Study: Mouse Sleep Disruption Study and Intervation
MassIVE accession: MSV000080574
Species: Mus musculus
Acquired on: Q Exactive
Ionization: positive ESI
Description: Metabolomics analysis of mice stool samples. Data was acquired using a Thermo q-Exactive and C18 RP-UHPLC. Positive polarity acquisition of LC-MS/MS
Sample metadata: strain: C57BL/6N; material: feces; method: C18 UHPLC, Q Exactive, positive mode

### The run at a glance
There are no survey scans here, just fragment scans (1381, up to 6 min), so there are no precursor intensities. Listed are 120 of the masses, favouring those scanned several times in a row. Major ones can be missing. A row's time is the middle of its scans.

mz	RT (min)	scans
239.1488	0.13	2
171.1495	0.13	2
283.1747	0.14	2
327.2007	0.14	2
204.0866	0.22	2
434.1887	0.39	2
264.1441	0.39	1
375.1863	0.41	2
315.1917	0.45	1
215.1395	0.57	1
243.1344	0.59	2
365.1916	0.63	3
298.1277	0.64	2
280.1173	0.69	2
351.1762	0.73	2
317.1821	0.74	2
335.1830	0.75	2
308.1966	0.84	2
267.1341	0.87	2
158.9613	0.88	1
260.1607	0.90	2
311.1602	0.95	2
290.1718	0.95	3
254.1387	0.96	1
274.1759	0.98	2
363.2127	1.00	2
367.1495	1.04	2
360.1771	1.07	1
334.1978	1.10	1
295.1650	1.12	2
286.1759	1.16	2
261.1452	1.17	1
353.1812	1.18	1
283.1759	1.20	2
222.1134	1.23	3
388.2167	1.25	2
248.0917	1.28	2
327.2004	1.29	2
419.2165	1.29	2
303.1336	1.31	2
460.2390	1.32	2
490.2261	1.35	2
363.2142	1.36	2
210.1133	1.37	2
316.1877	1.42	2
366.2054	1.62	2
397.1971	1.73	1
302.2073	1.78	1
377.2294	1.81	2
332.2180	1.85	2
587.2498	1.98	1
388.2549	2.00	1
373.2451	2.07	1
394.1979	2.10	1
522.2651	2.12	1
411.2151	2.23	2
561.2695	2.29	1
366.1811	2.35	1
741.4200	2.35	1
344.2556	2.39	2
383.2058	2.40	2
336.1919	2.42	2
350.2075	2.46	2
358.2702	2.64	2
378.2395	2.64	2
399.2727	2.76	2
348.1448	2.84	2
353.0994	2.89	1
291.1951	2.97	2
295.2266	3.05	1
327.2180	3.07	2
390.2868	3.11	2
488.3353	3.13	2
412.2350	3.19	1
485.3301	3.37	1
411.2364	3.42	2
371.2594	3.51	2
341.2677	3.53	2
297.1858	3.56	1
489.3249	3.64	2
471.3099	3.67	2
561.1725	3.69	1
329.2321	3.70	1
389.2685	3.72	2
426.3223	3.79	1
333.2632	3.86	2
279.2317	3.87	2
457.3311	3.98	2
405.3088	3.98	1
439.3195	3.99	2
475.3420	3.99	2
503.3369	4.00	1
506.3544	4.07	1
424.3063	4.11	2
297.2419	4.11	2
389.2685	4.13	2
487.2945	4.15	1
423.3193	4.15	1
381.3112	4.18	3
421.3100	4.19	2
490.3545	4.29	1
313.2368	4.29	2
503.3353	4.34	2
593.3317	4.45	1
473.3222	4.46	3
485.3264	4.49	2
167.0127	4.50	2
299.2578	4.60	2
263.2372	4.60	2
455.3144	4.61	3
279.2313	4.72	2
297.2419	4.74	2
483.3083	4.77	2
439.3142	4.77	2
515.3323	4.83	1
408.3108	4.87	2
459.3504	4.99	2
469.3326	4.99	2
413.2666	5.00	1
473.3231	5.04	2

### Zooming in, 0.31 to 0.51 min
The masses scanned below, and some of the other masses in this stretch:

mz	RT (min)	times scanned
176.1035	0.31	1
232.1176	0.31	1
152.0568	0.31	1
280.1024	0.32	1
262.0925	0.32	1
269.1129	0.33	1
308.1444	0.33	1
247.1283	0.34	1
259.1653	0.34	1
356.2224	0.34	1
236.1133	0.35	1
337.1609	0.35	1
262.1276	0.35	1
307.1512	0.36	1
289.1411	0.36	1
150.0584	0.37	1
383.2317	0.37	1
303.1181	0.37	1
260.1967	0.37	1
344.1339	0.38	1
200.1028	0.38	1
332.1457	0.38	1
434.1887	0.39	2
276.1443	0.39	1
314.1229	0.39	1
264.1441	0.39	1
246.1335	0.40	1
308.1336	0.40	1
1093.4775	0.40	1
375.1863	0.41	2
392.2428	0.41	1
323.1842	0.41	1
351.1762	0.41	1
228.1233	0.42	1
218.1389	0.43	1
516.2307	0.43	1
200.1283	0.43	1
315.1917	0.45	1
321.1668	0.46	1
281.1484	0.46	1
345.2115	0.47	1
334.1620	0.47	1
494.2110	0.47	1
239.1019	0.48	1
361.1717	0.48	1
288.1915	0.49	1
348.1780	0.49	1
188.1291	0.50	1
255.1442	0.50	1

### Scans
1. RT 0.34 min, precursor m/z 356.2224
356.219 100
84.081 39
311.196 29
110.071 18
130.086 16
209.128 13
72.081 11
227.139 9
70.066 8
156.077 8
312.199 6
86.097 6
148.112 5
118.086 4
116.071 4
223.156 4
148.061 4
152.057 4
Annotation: Small ions: 148.112 C10H14N+, 118.086 C5H12NO2+, 116.071 C5H10NO2+, 86.097 C5H12N+, 84.081 C5H10N+, 72.081 C4H10N+, 70.066 C4H8N+.

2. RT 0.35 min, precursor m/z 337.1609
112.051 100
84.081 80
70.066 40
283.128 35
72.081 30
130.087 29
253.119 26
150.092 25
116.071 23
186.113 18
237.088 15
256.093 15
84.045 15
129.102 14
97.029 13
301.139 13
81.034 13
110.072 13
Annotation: Best ion formula, uncertain: C13H25N2O8+. This ion alone may not settle the call.
Annotated peaks: 70.066: C4H8N+; 72.081: C4H10N+; 81.034: C5H5O+; 84.045: C4H6NO+; 84.081: C5H10N+; 97.029: C5H5O2+; 116.071: C5H10NO2+; 150.092: C9H12NO+; 186.113: C9H16NO3+; 237.088: C11H13N2O4+; 253.119: C12H17N2O4+; 256.093: C12H16O6+•; 283.128: C13H19N2O5+ loss of 3 H2O; 301.139: C13H21N2O6+ loss of 2 H2O

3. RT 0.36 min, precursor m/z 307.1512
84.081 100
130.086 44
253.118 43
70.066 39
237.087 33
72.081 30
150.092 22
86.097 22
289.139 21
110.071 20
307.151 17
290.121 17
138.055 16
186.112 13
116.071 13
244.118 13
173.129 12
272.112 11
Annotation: Ion C12H23N2O7+, likely [M+H]+ of C12H22N2O7; structure open. Class: Carboxylic acids and derivatives.
Annotated peaks: 70.066: C4H8N+; 72.081: C4H10N+; 84.081: C5H10N+; 86.097: C5H12N+; 116.071: C5H10NO2+; 138.055: C7H8NO2+; 150.092: C9H12NO+; 173.129: C8H17N2O2+; 186.112: C9H16NO3+; 237.087: C11H13N2O4+; 244.118: C11H18NO5+ loss of CH5NO2; 253.118: C12H17N2O4+ loss of 3 H2O; 272.112: C12H18NO6+ loss of H2O + NH3; 289.139: C12H21N2O6+ loss of H2O; 307.151: C12H23N2O7+ (precursor)

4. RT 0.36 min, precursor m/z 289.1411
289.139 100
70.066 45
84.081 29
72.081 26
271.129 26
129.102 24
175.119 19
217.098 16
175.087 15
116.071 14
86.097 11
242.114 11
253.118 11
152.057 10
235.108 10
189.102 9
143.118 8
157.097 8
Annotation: Elutes with scan 3, and the two masses fit one molecule, C12H22N2O7, as [M+H]+ there and [M+H-H2O]+ here. That would make the ion C12H21N2O6+.
Annotated peaks: 70.066: C4H8N+; 72.081: C4H10N+; 84.081: C5H10N+; 86.097: C5H12N+; 116.071: C5H10NO2+; 143.118: C7H15N2O+; 157.097: C7H13N2O2+; 175.087: C10H11N2O+; 189.102: C11H13N2O+; 217.098: C12H13N2O2+; 235.108: C12H15N2O3+ loss of 3 H2O; 253.118: C12H17N2O4+ loss of 2 H2O; 271.129: C12H19N2O5+ loss of H2O; 289.139: C12H21N2O6+ (precursor)

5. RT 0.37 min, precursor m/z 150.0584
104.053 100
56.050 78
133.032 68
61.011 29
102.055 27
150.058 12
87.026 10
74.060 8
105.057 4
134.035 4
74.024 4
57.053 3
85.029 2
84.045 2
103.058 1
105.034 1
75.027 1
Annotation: Methionine, C5H11NO2S, [M+H]+, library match (level 2). SMILES CSCCC(N)C(=O)O.
Annotated peaks: 56.050: C3H6N+ loss of C2H6O2S; 61.011: C2H5S+ loss of C3H7NO2; 74.024: C2H4NO2+ loss of C3H8S; 74.060: C3H8NO+ loss of C2H4OS; 84.045: C4H6NO+; 85.029: C4H5O2+; 87.026: C4H7S+ loss of CH5NO2; 102.055: C4H8NO2+ loss of CH4S; 104.053: C4H10NS+ loss of CH2O2; 133.032: C5H9O2S+ loss of NH3; 150.058: C5H12NO2S+ (precursor)

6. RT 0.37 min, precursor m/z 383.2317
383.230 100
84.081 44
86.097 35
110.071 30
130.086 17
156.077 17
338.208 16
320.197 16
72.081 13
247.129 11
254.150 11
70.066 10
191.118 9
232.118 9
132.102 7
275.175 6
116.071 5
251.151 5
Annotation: Small ions: 116.071 C5H10NO2+, 86.097 C5H12N+, 84.081 C5H10N+, 72.081 C4H10N+, 70.066 C4H8N+.

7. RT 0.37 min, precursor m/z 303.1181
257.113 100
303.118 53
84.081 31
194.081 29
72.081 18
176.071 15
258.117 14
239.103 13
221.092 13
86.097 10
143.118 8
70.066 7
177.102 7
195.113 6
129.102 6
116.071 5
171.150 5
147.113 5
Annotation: Ion C12H19N2O7+, likely [M+H]+ of C12H18N2O7; structure open.
Annotated peaks: 70.066: C4H8N+; 72.081: C4H10N+; 84.081: C5H10N+; 86.097: C5H12N+; 116.071: C5H10NO2+; 143.118: C7H15N2O+; 147.113: C6H15N2O2+; 171.150: C9H19N2O+; 176.071: C10H10NO2+; 177.102: C10H13N2O+; 194.081: C10H12NO3+; 195.113: C10H15N2O2+; 221.092: C11H13N2O3+; 239.103: C11H15N2O4+ loss of CH2O2 + H2O; 257.113: C11H17N2O5+ loss of CH2O2; 303.118: C12H19N2O7+ (precursor)

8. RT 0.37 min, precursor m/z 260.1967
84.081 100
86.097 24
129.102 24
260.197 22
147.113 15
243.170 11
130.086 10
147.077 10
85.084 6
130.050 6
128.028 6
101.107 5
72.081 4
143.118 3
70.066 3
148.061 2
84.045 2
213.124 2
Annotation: Tentatively H-Lys-Leu-OH, CC(C)CC(NC(=O)C(N)CCCCN)C(=O)O or a related isomer (C12H25N3O3, [M+H]+).
Annotated peaks: 72.081: C4H10N+; 84.081: C5H10N+; 86.097: C5H12N+; 101.107: C5H13N2+; 130.050: C5H8NO3+; 147.077: C5H11N2O3+; 147.113: C6H15N2O2+; 243.170: C12H23N2O3+ loss of NH3; 260.197: C12H26N3O3+ (precursor)

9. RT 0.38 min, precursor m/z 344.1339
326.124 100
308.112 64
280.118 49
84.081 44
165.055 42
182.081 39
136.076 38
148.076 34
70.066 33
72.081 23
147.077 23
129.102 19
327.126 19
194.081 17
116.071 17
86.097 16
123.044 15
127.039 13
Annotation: Likely N-Fructosyl tyrosine, O=C(O)C(Cc1ccc(O)cc1)NCC1(O)OC(CO)C(O)C1O or a close isomer (C15H21NO8, [M+H]+). Class: Carboxylic acids and derivatives.
Structure candidates for C15H21NO8 [M+H]+, most likely first: 0.27 N-Fructosyl tyrosine, O=C(O)C(Cc1ccc(O)cc1)NCC1(O)OC(CO)C(O)C1O; 0.15 N-(1-deoxy-fructopyranos-1-yl)-tyrosine betaine, O=C(O)C(Cc1ccc(O)cc1)NCC1(O)OCC(O)C(O)C1O; 0.03 O=C(O)C(Cc1ccc(O)cc1)NCC(=O)C(O)C(O)C(O)CO; 0.55 other
Annotated peaks: 70.066: C4H8N+; 72.081: C4H10N+; 84.081: C5H10N+; 86.097: C5H12N+; 116.071: C5H10NO2+; 123.044: C7H7O2+; 127.039: C6H7O3+; 136.076: C8H10NO+; 148.076: C9H10NO+; 165.055: C9H9O3+; 182.081: C9H12NO3+; 194.081: C10H12NO3+; 280.118: C14H18NO5+ loss of CH2O2 + H2O; 308.112: C15H18NO6+ loss of 2 H2O; 326.124: C15H20NO7+ loss of H2O

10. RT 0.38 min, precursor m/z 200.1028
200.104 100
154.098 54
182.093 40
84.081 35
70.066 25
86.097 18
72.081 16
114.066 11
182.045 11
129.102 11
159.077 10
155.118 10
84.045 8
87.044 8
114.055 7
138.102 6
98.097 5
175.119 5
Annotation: Ion C8H14N3O3+, likely [M+H]+ of C8H13N3O3; structure open.
Annotated peaks: 70.066: C4H8N+; 72.081: C4H10N+; 84.045: C4H6NO+; 84.081: C5H10N+; 86.097: C5H12N+; 87.044: C4H7O2+; 98.097: C6H12N+; 114.055: C5H8NO2+ loss of C3H6N2O; 114.066: C4H8N3O+ loss of C4H6O2; 138.102: C7H12N3+ loss of CH2O3; 154.098: C7H12N3O+ loss of CH2O2; 159.077: C6H11N2O3+ loss of C2H3N; 182.093: C8H12N3O2+ loss of H2O; 200.104: C8H14N3O3+ (precursor)

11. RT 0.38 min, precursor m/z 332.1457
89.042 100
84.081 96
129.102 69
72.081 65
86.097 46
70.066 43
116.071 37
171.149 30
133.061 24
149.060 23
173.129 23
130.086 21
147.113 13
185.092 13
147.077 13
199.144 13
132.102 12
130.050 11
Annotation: Small ions: 147.077 C5H11N2O3+, 130.050 C5H8NO3+, 116.071 C5H10NO2+, 86.097 C5H12N+, 84.081 C5H10N+, 72.081 C4H10N+, 70.066 C4H8N+. Formula candidates: C14H26N3O2S2+ 0.12.

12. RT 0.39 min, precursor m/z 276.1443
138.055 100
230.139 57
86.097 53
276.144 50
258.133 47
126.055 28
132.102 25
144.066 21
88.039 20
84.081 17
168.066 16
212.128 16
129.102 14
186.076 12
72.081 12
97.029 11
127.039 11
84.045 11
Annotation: Best ion formula, uncertain: C12H22NO6+. A better scan would help confirm this.
Annotated peaks: 72.081: C4H10N+; 84.045: C4H6NO+; 84.081: C5H10N+; 86.097: C5H12N+; 88.039: C3H6NO2+; 97.029: C5H5O2+; 126.055: C6H8NO2+; 127.039: C6H7O3+; 132.102: C6H14NO2+; 138.055: C7H8NO2+; 144.066: C6H10NO3+; 186.076: C8H12NO4+ loss of C4H10O2; 212.128: C11H18NO3+ loss of CH2O2 + H2O; 230.139: C11H20NO4+ loss of CH2O2; 258.133: C12H20NO5+ loss of H2O; 276.144: C12H22NO6+ (precursor)

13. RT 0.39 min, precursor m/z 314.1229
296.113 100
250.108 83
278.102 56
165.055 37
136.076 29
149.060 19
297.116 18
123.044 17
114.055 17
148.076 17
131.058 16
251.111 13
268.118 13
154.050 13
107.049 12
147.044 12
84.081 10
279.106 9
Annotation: Ion C14H20NO7+, likely [M+H]+ of C14H19NO7; structure open.
Structure candidates for C14H19NO7 [M+H]+, most likely first: 0.13 O=C(O)C(Cc1ccc(O)cc1)NCC1(O)OCC(O)C1O (in silico); 0.06 O=C(O)C(Cc1ccc(O)cc1)NCC(=O)C(O)C(O)CO (in silico); 0.81 other
Annotated peaks: 84.081: C5H10N+; 107.049: C7H7O+; 114.055: C5H8NO2+; 123.044: C7H7O2+; 136.076: C8H10NO+; 147.044: C9H7O2+; 148.076: C9H10NO+; 149.060: C9H9O2+; 154.050: C7H8NO3+; 165.055: C9H9O3+; 250.108: C13H16NO4+ loss of CH2O2 + H2O; 268.118: C13H18NO5+ loss of CH2O2; 278.102: C14H16NO5+ loss of 2 H2O; 296.113: C14H18NO6+ loss of H2O

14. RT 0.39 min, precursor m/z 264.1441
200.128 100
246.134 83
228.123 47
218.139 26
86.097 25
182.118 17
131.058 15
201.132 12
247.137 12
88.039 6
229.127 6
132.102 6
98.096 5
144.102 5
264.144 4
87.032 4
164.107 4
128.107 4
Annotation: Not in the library, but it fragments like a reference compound (CC(C)CC(NC(C=O)C(O)C(O)C(O)CO)C(=O)O) offset by -30.0106 = -CH2O. (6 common, 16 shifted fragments) Ion C11H22NO6+, neutral C11H21NO6. The formula is firmer than the structure.
Annotated peaks: 86.097: C5H12N+; 88.039: C3H6NO2+; 98.096: C6H12N+; 128.107: C7H14NO+; 132.102: C6H14NO2+; 144.102: C7H14NO2+; 164.107: C10H14NO+; 182.118: C10H16NO2+; 200.128: C10H18NO3+ loss of CH2O2 + H2O; 218.139: C10H20NO4+ loss of CH2O2; 228.123: C11H18NO4+ loss of 2 H2O; 246.134: C11H20NO5+ loss of H2O; 264.144: C11H22NO6+ (precursor)

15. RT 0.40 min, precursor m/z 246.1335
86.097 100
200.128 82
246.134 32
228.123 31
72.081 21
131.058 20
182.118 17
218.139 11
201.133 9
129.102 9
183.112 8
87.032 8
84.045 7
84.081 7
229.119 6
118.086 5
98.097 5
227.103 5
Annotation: The ion is C11H20NO5+.
Annotated peaks: 72.081: C4H10N+; 84.045: C4H6NO+; 84.081: C5H10N+; 86.097: C5H12N+; 98.097: C6H12N+; 118.086: C5H12NO2+; 182.118: C10H16NO2+ loss of CH2O2 + H2O; 200.128: C10H18NO3+ loss of CH2O2; 218.139: C10H20NO4+ loss of CO; 228.123: C11H18NO4+ loss of H2O; 246.134: C11H20NO5+ (precursor)

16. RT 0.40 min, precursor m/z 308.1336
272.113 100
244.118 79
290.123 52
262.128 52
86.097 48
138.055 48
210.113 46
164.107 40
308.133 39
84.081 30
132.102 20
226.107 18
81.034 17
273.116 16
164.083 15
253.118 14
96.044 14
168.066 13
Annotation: Ion C12H22NO8+, likely [M+H]+ of C12H21NO8; structure open.
Structure candidates for C12H21NO8 [M+H]+, most likely first: 0.14 CC(C)CC(NC(=O)C1OC(O)C(O)C(O)C1O)C(=O)O (in silico); 0.03 CCC(C)C(NC(=O)C1OC(O)C(O)C(O)C1O)C(=O)O (in silico); 0.83 other
Annotated peaks: 81.034: C5H5O+; 84.081: C5H10N+; 86.097: C5H12N+; 96.044: C5H6NO+; 132.102: C6H14NO2+; 138.055: C7H8NO2+; 164.083: C10H12O2+•; 164.107: C10H14NO+; 168.066: C8H10NO3+; 210.113: C11H16NO3+; 226.107: C11H16NO4+; 244.118: C11H18NO5+ loss of CH2O2 + H2O; 262.128: C11H20NO6+ loss of CH2O2; 272.113: C12H18NO6+ loss of 2 H2O; 290.123: C12H20NO7+ loss of H2O; 308.133: C12H22NO8+ (precursor)

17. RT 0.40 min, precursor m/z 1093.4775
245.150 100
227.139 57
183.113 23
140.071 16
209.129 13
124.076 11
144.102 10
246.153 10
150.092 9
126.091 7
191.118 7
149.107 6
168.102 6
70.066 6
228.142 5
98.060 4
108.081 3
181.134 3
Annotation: Small ions: 149.107 C9H13N2+, 70.066 C4H8N+.

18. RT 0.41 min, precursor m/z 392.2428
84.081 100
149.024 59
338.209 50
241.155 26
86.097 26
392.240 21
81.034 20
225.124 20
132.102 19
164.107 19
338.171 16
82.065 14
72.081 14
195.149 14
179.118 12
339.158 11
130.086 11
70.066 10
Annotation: Small ions: 86.097 C5H12N+, 84.081 C5H10N+, 82.065 C5H8N+, 72.081 C4H10N+, 70.066 C4H8N+.

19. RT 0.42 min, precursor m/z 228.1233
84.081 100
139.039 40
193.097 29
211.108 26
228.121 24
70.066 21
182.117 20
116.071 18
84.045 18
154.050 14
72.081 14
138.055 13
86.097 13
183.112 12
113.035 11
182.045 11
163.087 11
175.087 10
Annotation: The ion is C11H18NO4+.
Annotated peaks: 70.066: C4H8N+; 72.081: C4H10N+; 84.045: C4H6NO+; 84.081: C5H10N+; 86.097: C5H12N+; 116.071: C5H10NO2+; 138.055: C7H8NO2+ loss of C4H10O2; 139.039: C7H7O3+ loss of C4H11NO; 154.050: C7H8NO3+ loss of C4H10O; 182.117: C10H16NO2+ loss of CH2O2; 228.121: C11H18NO4+ (precursor)

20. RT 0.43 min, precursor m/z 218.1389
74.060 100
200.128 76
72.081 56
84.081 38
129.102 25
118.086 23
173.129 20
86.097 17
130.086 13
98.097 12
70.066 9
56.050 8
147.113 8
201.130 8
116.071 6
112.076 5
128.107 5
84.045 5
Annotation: The ion is C10H20NO4+.
Annotated peaks: 56.050: C3H6N+; 70.066: C4H8N+; 72.081: C4H10N+; 74.060: C3H8NO+; 84.045: C4H6NO+; 84.081: C5H10N+; 86.097: C5H12N+; 98.097: C6H12N+; 112.076: C6H10NO+; 116.071: C5H10NO2+; 118.086: C5H12NO2+; 128.107: C7H14NO+ loss of C3H6O3; 200.128: C10H18NO3+ loss of H2O

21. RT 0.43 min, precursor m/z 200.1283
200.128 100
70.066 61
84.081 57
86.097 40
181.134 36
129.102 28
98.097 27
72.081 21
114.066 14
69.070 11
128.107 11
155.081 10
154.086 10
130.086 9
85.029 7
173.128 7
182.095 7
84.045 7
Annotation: The ion is C10H18NO3+.
Annotated peaks: 69.070: C5H9+; 70.066: C4H8N+; 72.081: C4H10N+; 84.045: C4H6NO+; 84.081: C5H10N+; 85.029: C4H5O2+; 86.097: C5H12N+; 98.097: C6H12N+; 128.107: C7H14NO+ loss of C3H4O2; 154.086: C8H12NO2+ loss of C2H6O; 182.095: C10H14O3+•; 200.128: C10H18NO3+ (precursor)

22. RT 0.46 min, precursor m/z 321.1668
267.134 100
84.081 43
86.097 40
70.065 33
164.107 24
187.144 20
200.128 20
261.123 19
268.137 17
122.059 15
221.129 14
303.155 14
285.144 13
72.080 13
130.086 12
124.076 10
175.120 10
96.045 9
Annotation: Ion C13H25N2O7+, likely [M+H]+ of C13H24N2O7; structure open. A better scan would help confirm this.
Annotated peaks: 70.065: C4H8N+; 72.080: C4H10N+; 84.081: C5H10N+; 86.097: C5H12N+; 96.045: C5H6NO+; 122.059: C7H8NO+; 124.076: C7H10NO+; 164.107: C10H14NO+; 187.144: C9H19N2O2+; 200.128: C10H18NO3+; 221.129: C12H17N2O2+; 267.134: C13H19N2O4+ loss of 3 H2O; 285.144: C13H21N2O5+ loss of 2 H2O; 303.155: C13H23N2O6+ loss of H2O

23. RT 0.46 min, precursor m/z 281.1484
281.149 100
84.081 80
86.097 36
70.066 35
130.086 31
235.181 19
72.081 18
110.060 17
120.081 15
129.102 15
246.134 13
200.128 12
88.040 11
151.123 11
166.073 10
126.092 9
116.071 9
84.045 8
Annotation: Best ion formula, uncertain: C14H21N2O4+. A better scan would help confirm this.
Structure candidates for C14H20N2O4 [M+H]+, most likely first: 0.15 Val-Tyr, CC(C)C(N)C(=O)NC(Cc1ccc(O)cc1)C(=O)O; 0.85 other
Annotated peaks: 70.066: C4H8N+; 72.081: C4H10N+; 84.045: C4H6NO+; 84.081: C5H10N+; 86.097: C5H12N+; 88.040: C3H6NO2+; 110.060: C6H8NO+; 116.071: C5H10NO2+; 126.092: C7H12NO+; 151.123: C9H15N2+; 166.073: C8H10N2O2+•; 200.128: C10H18NO3+ loss of C4H3NO; 281.149: C14H21N2O4+ (precursor)

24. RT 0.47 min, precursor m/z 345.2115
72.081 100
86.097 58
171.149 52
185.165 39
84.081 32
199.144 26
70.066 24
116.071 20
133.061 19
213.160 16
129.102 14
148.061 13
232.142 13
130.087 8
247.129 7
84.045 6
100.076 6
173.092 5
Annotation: Ion C15H29N4O5+, likely [M+H]+ of C15H28N4O5; structure open. Class: Polypeptides.
Annotated peaks: 70.066: C4H8N+; 72.081: C4H10N+; 84.045: C4H6NO+; 84.081: C5H10N+; 86.097: C5H12N+; 100.076: C5H10NO+; 116.071: C5H10NO2+; 133.061: C4H9N2O3+; 148.061: C5H10NO4+; 171.149: C9H19N2O+; 173.092: C7H13N2O3+; 185.165: C10H21N2O+; 199.144: C10H19N2O2+; 213.160: C11H21N2O2+; 247.129: C10H19N2O5+ loss of C5H10N2

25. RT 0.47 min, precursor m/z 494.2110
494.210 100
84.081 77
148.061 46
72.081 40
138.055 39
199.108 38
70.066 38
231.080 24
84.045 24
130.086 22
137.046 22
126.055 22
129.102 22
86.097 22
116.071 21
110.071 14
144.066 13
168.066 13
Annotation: Small ions: 144.066 C6H10NO3+, 116.071 C5H10NO2+, 86.097 C5H12N+, 84.081 C5H10N+, 84.045 C4H6NO+, 72.081 C4H10N+, 70.066 C4H8N+.

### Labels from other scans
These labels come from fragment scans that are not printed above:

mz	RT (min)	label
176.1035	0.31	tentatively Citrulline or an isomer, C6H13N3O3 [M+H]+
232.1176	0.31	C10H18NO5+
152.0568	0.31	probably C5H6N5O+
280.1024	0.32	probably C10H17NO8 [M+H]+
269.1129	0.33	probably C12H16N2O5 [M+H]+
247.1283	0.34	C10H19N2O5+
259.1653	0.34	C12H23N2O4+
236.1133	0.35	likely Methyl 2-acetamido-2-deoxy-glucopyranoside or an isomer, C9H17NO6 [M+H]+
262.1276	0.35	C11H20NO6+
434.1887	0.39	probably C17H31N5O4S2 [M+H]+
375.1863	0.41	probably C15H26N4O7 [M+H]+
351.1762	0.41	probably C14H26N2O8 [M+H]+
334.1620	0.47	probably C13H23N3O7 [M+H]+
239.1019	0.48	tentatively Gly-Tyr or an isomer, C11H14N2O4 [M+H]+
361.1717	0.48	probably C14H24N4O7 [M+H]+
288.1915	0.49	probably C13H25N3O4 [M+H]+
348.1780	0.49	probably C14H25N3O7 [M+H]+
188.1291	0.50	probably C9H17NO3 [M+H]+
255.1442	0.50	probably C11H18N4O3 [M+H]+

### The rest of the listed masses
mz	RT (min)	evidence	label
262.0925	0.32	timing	probably [M+H-H2O]+ of the molecule that gives 280.1024 (C10H17NO8)
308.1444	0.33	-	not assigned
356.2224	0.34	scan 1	not assigned
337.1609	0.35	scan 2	tentatively C13H25N2O8+
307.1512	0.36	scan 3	probably C12H22N2O7 [M+H]+
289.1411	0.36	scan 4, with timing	probably [M+H-H2O]+ of the molecule that gives 307.1512 (C12H22N2O7)
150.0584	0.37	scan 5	putatively Methionine, C5H11NO2S [M+H]+
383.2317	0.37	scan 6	not assigned
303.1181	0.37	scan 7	probably C12H18N2O7 [M+H]+
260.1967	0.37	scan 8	tentatively H-Lys-Leu-OH or an isomer, C12H25N3O3 [M+H]+
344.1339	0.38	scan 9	likely N-Fructosyl tyrosine or an isomer, C15H21NO8 [M+H]+
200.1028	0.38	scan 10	probably C8H13N3O3 [M+H]+
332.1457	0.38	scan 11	not assigned
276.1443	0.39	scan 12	tentatively C12H22NO6+
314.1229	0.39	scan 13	probably C14H19NO7 [M+H]+
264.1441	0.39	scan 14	C11H22NO6+
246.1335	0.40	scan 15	C11H20NO5+
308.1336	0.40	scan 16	probably C12H21NO8 [M+H]+
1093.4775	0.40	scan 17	not assigned
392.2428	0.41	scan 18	not assigned
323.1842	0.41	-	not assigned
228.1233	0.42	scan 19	C11H18NO4+
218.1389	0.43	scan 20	C10H20NO4+
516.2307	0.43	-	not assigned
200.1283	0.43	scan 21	C10H18NO3+
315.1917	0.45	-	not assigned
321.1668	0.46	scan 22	probably C13H24N2O7 [M+H]+
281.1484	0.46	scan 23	tentatively C14H21N2O4+
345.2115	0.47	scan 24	probably C15H28N4O5 [M+H]+
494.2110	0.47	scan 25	not assigned

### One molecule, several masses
- At 0.32 min, 2 masses probably come from one molecule, C10H17NO8: 280.1024 [M+H]+ and 262.0925 [M+H-H2O]+.
- At 0.36 min, 2 masses probably come from one molecule, C12H22N2O7: 307.1512 [M+H]+ and 289.1411 [M+H-H2O]+.